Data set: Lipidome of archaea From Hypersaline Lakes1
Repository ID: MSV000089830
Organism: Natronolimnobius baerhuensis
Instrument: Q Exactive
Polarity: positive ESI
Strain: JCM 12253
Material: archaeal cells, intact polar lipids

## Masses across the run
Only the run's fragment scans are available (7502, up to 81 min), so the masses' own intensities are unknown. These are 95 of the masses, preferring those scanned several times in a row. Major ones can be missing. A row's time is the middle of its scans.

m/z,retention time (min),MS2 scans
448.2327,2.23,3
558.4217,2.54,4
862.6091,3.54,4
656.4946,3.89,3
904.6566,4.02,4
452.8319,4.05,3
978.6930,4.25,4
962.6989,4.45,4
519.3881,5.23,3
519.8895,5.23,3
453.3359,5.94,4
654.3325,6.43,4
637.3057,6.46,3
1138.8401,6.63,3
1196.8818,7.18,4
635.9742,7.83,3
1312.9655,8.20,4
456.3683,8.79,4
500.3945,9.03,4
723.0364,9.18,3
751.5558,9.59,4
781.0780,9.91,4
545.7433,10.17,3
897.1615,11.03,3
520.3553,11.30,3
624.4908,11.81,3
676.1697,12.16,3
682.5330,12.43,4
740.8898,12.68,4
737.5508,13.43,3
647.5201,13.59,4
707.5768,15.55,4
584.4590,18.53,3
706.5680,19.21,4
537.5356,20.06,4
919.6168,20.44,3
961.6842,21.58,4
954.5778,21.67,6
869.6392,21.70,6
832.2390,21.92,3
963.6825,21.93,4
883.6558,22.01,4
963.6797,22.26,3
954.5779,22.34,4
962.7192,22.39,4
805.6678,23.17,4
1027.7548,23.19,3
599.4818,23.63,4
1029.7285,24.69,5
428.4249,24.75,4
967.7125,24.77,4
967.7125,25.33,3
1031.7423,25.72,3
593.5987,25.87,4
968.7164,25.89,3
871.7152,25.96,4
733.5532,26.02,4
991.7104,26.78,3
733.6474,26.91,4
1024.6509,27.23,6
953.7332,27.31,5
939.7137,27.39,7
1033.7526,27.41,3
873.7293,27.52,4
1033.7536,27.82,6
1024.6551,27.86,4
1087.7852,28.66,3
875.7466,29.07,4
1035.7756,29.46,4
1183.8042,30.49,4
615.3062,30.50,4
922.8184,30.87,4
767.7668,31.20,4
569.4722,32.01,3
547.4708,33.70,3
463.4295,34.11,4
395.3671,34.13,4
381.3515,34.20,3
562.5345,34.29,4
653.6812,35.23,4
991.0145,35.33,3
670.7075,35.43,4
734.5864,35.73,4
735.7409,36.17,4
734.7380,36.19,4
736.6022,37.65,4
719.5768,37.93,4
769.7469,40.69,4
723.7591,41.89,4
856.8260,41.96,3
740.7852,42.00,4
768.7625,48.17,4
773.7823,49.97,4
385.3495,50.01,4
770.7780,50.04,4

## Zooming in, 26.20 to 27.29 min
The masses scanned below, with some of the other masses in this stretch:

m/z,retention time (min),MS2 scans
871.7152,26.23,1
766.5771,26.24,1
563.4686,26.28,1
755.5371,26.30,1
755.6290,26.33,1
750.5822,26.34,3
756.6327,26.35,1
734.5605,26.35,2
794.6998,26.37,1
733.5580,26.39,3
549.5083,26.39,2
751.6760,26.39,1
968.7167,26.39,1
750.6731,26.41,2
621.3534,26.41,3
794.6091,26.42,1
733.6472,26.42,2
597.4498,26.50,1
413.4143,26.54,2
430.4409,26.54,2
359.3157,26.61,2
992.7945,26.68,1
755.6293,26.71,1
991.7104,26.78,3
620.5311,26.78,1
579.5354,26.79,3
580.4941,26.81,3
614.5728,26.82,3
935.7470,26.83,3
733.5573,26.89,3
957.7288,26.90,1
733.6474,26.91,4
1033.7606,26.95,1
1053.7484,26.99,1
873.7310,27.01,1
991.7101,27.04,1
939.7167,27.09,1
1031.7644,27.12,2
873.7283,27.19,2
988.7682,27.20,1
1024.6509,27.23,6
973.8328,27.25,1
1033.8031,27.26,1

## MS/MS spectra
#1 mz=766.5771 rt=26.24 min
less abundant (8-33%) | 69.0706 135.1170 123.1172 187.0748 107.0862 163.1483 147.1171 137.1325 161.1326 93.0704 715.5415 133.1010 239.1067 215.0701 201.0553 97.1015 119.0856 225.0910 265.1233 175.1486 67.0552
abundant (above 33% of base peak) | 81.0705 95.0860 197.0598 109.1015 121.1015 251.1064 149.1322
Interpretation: Likely formula C51H72O4 ([M+NH4]+, ion C51H76NO4+). Estimated probability 0.92. Class: Prenol lipids.
Fragment ions:
  265.1233 C18H17O2+
  239.1067 C16H15O2+
  225.0910 C15H13O2+
  201.0553 C12H9O3+
  197.0598 C13H9O2+
  175.1486 C13H19+
  163.1483 C12H19+
  161.1326 C12H17+
  149.1322 C11H17+
  147.1171 C11H15+
  137.1325 C10H17+
  135.1170 C10H15+
  133.1010 C10H13+
  123.1172 C9H15+
  121.1015 C9H13+
  119.0856 C9H11+
  109.1015 C8H13+
  107.0862 C8H11+
  97.1015 C7H13+
  95.0860 C7H11+
  93.0704 C7H9+
  81.0705 C6H9+
  69.0706 C5H9+
  67.0552 C5H7+

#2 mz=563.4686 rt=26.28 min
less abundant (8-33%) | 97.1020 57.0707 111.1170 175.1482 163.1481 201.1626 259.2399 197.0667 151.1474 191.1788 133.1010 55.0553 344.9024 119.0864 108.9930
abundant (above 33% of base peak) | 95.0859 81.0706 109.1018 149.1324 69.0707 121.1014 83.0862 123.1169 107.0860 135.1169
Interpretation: Ion formula probably C35H63O5+. Estimated probability 0.79.
Fragment ions:
  175.1482 C13H19+
  163.1481 C12H19+
  149.1324 C11H17+
  135.1169 C10H15+
  133.1010 C10H13+
  123.1169 C9H15+
  121.1014 C9H13+
  119.0864 C9H11+
  111.1170 C8H15+
  109.1018 C8H13+
  107.0860 C8H11+
  97.1020 C7H13+
  95.0859 C7H11+
  83.0862 C6H11+
  81.0706 C6H9+
  69.0707 C5H9+
  57.0707 C4H9+
  55.0553 C4H7+

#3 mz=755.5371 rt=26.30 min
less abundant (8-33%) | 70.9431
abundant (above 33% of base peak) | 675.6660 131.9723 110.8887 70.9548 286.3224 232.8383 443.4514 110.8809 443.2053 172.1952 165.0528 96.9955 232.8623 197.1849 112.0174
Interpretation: Ion formula probably C51H72NaO3+. Another ion of the same compound would help confirm this.

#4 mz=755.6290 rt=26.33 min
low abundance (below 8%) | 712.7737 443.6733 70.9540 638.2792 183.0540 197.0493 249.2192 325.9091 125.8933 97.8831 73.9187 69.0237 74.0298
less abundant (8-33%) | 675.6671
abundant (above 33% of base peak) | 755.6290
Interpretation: Composition C43H89NaO6P+; not identified further. Another ion of the same compound would help confirm this.

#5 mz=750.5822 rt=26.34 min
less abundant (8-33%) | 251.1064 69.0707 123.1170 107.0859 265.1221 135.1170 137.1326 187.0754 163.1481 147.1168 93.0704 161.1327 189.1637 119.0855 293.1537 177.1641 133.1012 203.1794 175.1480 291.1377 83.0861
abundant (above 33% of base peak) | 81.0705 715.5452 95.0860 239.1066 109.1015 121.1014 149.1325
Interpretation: Likely formula C51H72O3 ([M+NH4]+, ion C51H76NO3+). Estimated probability 0.93. Class: Prenol lipids.
Fragment ions:
  203.1794 C15H23+
  189.1637 C14H21+
  187.0754 C12H11O2+
  177.1641 C13H21+
  175.1480 C13H19+
  163.1481 C12H19+
  161.1327 C12H17+
  149.1325 C11H17+
  147.1168 C11H15+
  137.1326 C10H17+
  135.1170 C10H15+
  133.1012 C10H13+
  123.1170 C9H15+
  121.1014 C9H13+
  119.0855 C9H11+
  109.1015 C8H13+
  107.0859 C8H11+
  95.0860 C7H11+
  93.0704 C7H9+
  83.0861 C6H11+
  81.0705 C6H9+
  69.0707 C5H9+

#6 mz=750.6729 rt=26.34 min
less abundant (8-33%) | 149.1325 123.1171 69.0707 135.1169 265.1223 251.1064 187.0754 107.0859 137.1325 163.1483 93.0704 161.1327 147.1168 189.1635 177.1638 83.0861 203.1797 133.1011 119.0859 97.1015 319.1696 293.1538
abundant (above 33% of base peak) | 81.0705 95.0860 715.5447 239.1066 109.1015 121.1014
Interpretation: Ion formula probably C43H93NO6P+. Another ion of the same compound would help confirm this. Estimated probability 0.87.
Fragment ions:
  203.1797 C15H23+
  177.1638 C13H21+
  163.1483 C12H19+
  161.1327 C12H17+
  149.1325 C11H17+
  147.1168 C11H15+
  137.1325 C10H17+
  135.1169 C10H15+
  133.1011 C10H13+
  123.1171 C9H15+
  121.1014 C9H13+
  119.0859 C9H11+
  109.1015 C8H13+
  107.0859 C8H11+
  97.1015 C7H13+
  95.0860 C7H11+
  93.0704 C7H9+
  83.0861 C6H11+
  81.0705 C6H9+
  69.0707 C5H9+

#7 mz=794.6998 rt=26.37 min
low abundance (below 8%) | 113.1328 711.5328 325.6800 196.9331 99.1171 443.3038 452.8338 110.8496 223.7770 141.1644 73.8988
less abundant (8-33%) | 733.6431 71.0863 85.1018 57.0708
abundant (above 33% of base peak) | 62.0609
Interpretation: Fragments with one fitting formula: 113.1328 C8H17+, 85.1018 C6H13+, 71.0863 C5H11+. Formula: undetermined. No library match.

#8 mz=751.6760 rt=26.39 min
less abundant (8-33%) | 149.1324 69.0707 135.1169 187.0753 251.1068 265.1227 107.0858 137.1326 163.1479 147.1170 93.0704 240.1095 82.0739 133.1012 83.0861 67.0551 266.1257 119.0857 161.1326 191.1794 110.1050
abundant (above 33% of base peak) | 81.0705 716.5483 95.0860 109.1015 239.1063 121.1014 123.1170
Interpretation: Fragments with one fitting formula: 161.1326 C12H17+, 147.1170 C11H15+, 137.1326 C10H17+, 135.1169 C10H15+, 133.1012 C10H13+, 123.1170 C9H15+, 121.1014 C9H13+, 119.0857 C9H11+, 109.1015 C8H13+, 107.0858 C8H11+, 95.0860 C7H11+, 93.0704 C7H9+, 83.0861 C6H11+, 81.0705 C6H9+, 69.0707 C5H9+, 67.0551 C5H7+. Formula: undetermined. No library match.

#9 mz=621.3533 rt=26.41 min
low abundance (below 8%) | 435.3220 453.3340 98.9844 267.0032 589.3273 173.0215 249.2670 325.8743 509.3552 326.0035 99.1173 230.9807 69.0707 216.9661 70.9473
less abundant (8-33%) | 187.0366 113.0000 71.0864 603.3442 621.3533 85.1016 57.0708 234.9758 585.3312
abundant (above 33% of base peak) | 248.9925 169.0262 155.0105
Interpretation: Likely formula C27H58O11P2 ([M+H]+, ion C27H59O11P2+). Estimated probability 0.95.
Fragment ions:
  621.3533 C27H59O11P2+ (precursor)
  603.3442 C27H57O10P2+ (loss of H2O)
  589.3273 C26H55O10P2+ (loss of CH4O)
  267.0032 C4H13O9P2+
  248.9925 C4H11O8P2+
  187.0366 C4H12O6P+
  173.0215 C3H10O6P+
  169.0262 C4H10O5P+
  155.0105 C3H8O5P+
  113.0000 CH6O4P+
  98.9844 H4O4P+
  85.1016 C6H13+
  71.0864 C5H11+
  57.0708 C4H9+

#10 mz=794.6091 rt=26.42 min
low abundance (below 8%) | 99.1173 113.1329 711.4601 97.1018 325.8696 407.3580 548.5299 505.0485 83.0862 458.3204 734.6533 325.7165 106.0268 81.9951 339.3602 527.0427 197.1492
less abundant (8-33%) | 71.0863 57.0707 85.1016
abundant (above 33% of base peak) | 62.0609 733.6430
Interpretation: Fragments with one fitting formula: 113.1329 C8H17+, 99.1173 C7H15+, 97.1018 C7H13+, 85.1016 C6H13+, 83.0862 C6H11+, 71.0863 C5H11+. Formula: undetermined. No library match.

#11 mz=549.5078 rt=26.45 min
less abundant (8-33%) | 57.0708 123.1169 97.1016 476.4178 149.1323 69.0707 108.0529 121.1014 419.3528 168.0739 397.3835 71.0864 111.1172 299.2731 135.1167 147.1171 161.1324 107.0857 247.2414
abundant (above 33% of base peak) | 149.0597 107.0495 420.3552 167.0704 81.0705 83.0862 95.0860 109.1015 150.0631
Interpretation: Fragments with one fitting formula: 147.1171 C11H15+, 123.1169 C9H15+, 121.1014 C9H13+, 111.1172 C8H15+, 109.1015 C8H13+, 107.0857 C8H11+, 107.0495 C7H7O+, 97.1016 C7H13+, 95.0860 C7H11+, 83.0862 C6H11+, 81.0705 C6H9+, 71.0864 C5H11+, 69.0707 C5H9+. Formula: undetermined. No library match.

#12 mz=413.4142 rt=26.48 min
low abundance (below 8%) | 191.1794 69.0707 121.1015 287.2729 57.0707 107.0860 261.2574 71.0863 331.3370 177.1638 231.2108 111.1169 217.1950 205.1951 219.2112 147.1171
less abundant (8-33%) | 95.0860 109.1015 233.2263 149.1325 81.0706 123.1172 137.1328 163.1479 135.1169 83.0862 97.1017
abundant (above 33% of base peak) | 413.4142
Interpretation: Ion formula probably C30H53+. Estimated probability 0.59.
Fragment ions:
  413.4142 C30H53+ (precursor)
  331.3370 C24H43+ (loss of C6H10)
  231.2108 C17H27+
  219.2112 C16H27+
  217.1950 C16H25+
  205.1951 C15H25+
  191.1794 C14H23+
  177.1638 C13H21+
  163.1479 C12H19+
  149.1325 C11H17+
  147.1171 C11H15+
  137.1328 C10H17+
  135.1169 C10H15+
  123.1172 C9H15+
  121.1015 C9H13+
  111.1169 C8H15+
  109.1015 C8H13+
  107.0860 C8H11+
  97.1017 C7H13+
  95.0860 C7H11+
  83.0862 C6H11+
  81.0706 C6H9+
  71.0863 C5H11+
  69.0707 C5H9+
  57.0707 C4H9+

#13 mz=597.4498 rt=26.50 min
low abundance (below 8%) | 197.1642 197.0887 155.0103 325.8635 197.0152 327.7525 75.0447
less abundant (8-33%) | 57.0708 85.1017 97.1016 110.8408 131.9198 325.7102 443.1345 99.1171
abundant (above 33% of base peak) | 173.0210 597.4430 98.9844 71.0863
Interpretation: Fragments with one fitting formula: 99.1171 C7H15+, 97.1016 C7H13+, 85.1017 C6H13+, 75.0447 C3H7O2+, 71.0863 C5H11+. Formula: undetermined. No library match.

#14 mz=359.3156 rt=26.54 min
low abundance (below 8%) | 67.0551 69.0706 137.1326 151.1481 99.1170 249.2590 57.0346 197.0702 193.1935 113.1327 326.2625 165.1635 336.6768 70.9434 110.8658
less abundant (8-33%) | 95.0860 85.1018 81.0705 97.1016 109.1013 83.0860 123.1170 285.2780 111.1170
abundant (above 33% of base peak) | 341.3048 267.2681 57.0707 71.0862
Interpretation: Probably MG 18:0, C21H42O4, as [M+H]+. Estimated probability 0.75.
Fragment ions:
  249.2590 C18H33+
  151.1481 C11H19+
  137.1326 C10H17+
  123.1170 C9H15+
  111.1170 C8H15+
  109.1013 C8H13+
  99.1170 C7H15+
  97.1016 C7H13+
  95.0860 C7H11+
  85.1018 C6H13+
  83.0860 C6H11+
  81.0705 C6H9+
  71.0862 C5H11+
  69.0706 C5H9+
  67.0551 C5H7+
  57.0707 C4H9+

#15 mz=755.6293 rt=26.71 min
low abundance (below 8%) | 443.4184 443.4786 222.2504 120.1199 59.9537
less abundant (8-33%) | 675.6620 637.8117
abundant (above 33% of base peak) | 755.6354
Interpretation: Composition C43H89NaO6P+; not identified further. Another ion of the same compound would help confirm this.

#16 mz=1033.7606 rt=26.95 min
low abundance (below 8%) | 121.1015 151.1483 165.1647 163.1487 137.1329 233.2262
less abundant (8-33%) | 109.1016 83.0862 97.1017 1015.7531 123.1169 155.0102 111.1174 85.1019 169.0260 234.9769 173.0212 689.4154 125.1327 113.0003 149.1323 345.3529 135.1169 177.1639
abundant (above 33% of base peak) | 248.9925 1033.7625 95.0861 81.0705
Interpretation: Precursor loses H2O to 1015.7531. Fragments with one fitting formula: 165.1647 C12H21+, 163.1487 C12H19+, 151.1483 C11H19+, 137.1329 C10H17+, 135.1169 C10H15+, 125.1327 C9H17+, 123.1169 C9H15+, 121.1015 C9H13+, 111.1174 C8H15+, 109.1016 C8H13+, 97.1017 C7H13+, 95.0861 C7H11+, 85.1019 C6H13+, 83.0862 C6H11+, 81.0705 C6H9+. Formula: undetermined. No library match.

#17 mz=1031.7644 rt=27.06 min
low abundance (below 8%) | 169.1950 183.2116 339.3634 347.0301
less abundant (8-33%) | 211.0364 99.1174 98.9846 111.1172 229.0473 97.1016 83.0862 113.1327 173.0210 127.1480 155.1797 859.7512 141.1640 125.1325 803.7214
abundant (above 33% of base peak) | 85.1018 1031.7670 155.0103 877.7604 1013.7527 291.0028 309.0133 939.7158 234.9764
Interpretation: Fragments with one fitting formula: 155.1797 C11H23+, 141.1640 C10H21+, 125.1325 C9H17+, 113.1327 C8H17+, 111.1172 C8H15+, 99.1174 C7H15+, 97.1016 C7H13+, 85.1018 C6H13+, 83.0862 C6H11+. Formula: undetermined. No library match.

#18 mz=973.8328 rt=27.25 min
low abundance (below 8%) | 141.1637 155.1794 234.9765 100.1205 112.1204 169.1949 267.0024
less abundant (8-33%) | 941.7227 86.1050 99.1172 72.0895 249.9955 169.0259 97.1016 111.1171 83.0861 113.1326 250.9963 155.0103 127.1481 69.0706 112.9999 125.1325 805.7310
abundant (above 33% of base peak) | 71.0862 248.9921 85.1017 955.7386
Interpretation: Fragments with one fitting formula: 127.1481 C9H19+, 125.1325 C9H17+, 113.1326 C8H17+, 111.1171 C8H15+, 99.1172 C7H15+, 97.1016 C7H13+, 85.1017 C6H13+, 83.0861 C6H11+, 71.0862 C5H11+, 69.0706 C5H9+. Formula: undetermined. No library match.

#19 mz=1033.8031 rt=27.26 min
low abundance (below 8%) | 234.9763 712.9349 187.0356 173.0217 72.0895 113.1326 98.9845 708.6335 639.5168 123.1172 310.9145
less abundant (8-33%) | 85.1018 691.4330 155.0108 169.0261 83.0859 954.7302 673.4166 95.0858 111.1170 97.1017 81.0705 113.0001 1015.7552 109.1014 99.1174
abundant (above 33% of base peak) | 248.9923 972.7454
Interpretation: Fragments with one fitting formula: 113.1326 C8H17+, 111.1170 C8H15+, 109.1014 C8H13+, 99.1174 C7H15+, 97.1017 C7H13+, 95.0858 C7H11+, 85.1018 C6H13+, 83.0859 C6H11+, 81.0705 C6H9+. Formula: undetermined. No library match.

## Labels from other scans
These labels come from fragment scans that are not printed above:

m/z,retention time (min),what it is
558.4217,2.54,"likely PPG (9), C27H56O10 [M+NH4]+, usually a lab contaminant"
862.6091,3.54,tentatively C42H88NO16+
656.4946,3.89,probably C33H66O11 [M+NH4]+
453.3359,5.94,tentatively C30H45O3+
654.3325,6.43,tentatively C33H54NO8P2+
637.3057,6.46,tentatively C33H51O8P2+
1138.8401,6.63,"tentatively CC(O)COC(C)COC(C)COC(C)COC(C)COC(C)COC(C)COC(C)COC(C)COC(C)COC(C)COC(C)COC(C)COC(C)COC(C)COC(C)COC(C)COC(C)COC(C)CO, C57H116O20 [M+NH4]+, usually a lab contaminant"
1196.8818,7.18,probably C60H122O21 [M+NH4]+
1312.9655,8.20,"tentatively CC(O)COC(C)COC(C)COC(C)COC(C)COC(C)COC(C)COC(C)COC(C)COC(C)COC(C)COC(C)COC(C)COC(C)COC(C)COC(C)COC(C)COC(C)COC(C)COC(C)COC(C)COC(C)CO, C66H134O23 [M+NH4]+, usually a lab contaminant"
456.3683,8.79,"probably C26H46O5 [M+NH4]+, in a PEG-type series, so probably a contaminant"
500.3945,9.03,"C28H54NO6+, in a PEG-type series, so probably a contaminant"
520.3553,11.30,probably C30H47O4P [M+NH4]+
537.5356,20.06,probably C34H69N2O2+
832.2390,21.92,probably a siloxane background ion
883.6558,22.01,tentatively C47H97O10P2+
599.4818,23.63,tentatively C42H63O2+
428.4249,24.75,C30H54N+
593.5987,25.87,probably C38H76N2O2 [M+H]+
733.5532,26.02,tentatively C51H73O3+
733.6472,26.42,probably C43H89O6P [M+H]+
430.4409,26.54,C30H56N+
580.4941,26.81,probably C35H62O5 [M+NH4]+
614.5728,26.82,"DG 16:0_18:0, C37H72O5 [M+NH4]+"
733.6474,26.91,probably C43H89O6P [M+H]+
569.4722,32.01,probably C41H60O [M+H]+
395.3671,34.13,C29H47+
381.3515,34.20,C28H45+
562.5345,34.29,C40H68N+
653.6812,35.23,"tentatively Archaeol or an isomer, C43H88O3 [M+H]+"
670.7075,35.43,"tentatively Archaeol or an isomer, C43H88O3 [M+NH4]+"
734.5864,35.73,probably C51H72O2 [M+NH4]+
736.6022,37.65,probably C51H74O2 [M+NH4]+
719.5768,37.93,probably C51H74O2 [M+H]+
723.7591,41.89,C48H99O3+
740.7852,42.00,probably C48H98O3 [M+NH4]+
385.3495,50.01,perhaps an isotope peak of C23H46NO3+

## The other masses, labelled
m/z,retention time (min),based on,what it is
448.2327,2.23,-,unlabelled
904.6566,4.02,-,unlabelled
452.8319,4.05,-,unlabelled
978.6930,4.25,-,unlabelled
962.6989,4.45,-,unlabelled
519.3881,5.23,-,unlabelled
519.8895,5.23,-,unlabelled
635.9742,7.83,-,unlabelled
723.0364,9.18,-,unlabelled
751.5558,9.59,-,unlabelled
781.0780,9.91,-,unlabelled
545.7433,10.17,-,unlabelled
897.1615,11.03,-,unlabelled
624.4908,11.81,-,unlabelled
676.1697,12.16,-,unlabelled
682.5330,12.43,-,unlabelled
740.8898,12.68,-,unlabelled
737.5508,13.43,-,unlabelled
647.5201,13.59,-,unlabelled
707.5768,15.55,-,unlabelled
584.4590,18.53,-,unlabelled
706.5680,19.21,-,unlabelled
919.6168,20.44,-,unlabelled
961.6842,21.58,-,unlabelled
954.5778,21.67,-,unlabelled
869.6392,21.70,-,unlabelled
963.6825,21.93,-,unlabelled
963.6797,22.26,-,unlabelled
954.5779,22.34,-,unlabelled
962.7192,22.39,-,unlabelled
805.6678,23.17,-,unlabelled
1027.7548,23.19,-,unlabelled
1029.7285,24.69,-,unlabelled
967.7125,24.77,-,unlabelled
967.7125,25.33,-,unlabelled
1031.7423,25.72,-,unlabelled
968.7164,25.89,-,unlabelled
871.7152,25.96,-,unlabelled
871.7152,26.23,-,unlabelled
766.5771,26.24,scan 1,probably C51H72O4 [M+NH4]+
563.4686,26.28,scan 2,tentatively C35H63O5+
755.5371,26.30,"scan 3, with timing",probably [M+Na]+ of the molecule that gives 750.5822 (C51H72O3)
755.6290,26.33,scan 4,probably C43H89NaO6P+
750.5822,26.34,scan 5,probably C51H72O3 [M+NH4]+
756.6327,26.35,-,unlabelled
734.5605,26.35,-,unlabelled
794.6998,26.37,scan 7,unlabelled
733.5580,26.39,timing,probably [M+H]+ of the molecule that gives 750.5822 (C51H72O3)
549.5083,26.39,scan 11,unlabelled
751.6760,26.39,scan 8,unlabelled
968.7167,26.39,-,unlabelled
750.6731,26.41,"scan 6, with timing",probably [M+NH4]+ of the molecule that gives 733.6472 (C43H89O6P)
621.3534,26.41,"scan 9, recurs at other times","probably C27H58O11P2 [M+H]+ (perhaps background, or a peak's tail)"
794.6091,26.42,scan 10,unlabelled
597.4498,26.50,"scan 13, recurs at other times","unlabelled (perhaps background, or a peak's tail)"
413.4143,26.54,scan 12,tentatively C30H53+
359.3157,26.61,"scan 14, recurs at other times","likely MG 18:0, C21H42O4 [M+H]+ (perhaps background, or a peak's tail)"
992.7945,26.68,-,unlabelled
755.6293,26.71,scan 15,probably C43H89NaO6P+
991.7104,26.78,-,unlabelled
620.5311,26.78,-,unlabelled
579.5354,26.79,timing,probably [M+H-H2O]+ of the molecule that gives 614.5728 (DG 16:0_18:0)
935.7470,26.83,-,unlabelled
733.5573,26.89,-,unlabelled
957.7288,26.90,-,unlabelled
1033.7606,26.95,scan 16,unlabelled
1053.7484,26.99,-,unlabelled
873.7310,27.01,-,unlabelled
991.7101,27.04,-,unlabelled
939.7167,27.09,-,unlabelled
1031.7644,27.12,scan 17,unlabelled
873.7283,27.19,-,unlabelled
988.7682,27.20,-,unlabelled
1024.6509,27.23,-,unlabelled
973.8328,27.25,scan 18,unlabelled
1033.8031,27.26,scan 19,unlabelled
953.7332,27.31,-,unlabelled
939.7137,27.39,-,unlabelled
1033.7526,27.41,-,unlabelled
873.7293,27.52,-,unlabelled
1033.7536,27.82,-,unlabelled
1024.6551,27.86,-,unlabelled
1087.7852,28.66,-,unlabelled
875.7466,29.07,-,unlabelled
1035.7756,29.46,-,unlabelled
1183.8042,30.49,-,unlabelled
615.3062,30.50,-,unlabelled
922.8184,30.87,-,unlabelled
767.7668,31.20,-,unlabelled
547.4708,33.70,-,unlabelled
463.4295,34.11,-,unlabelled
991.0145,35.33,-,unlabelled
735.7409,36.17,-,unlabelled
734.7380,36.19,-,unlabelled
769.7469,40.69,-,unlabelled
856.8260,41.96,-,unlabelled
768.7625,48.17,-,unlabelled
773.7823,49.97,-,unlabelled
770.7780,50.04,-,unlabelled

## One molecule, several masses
- At 26.34 min, 3 masses probably come from one molecule, C51H72O3: 750.5822 [M+NH4]+, 733.5580 [M+H]+ and 755.5371 [M+Na]+.
- At 26.42 min, 2 masses probably come from one molecule, C43H89O6P: 733.6472 [M+H]+ and 750.6731 [M+NH4]+.
- At 26.82 min, 2 masses probably come from one molecule, DG 16:0_18:0 (C37H72O5): 614.5728 [M+NH4]+ and 579.5354 [M+H-H2O]+.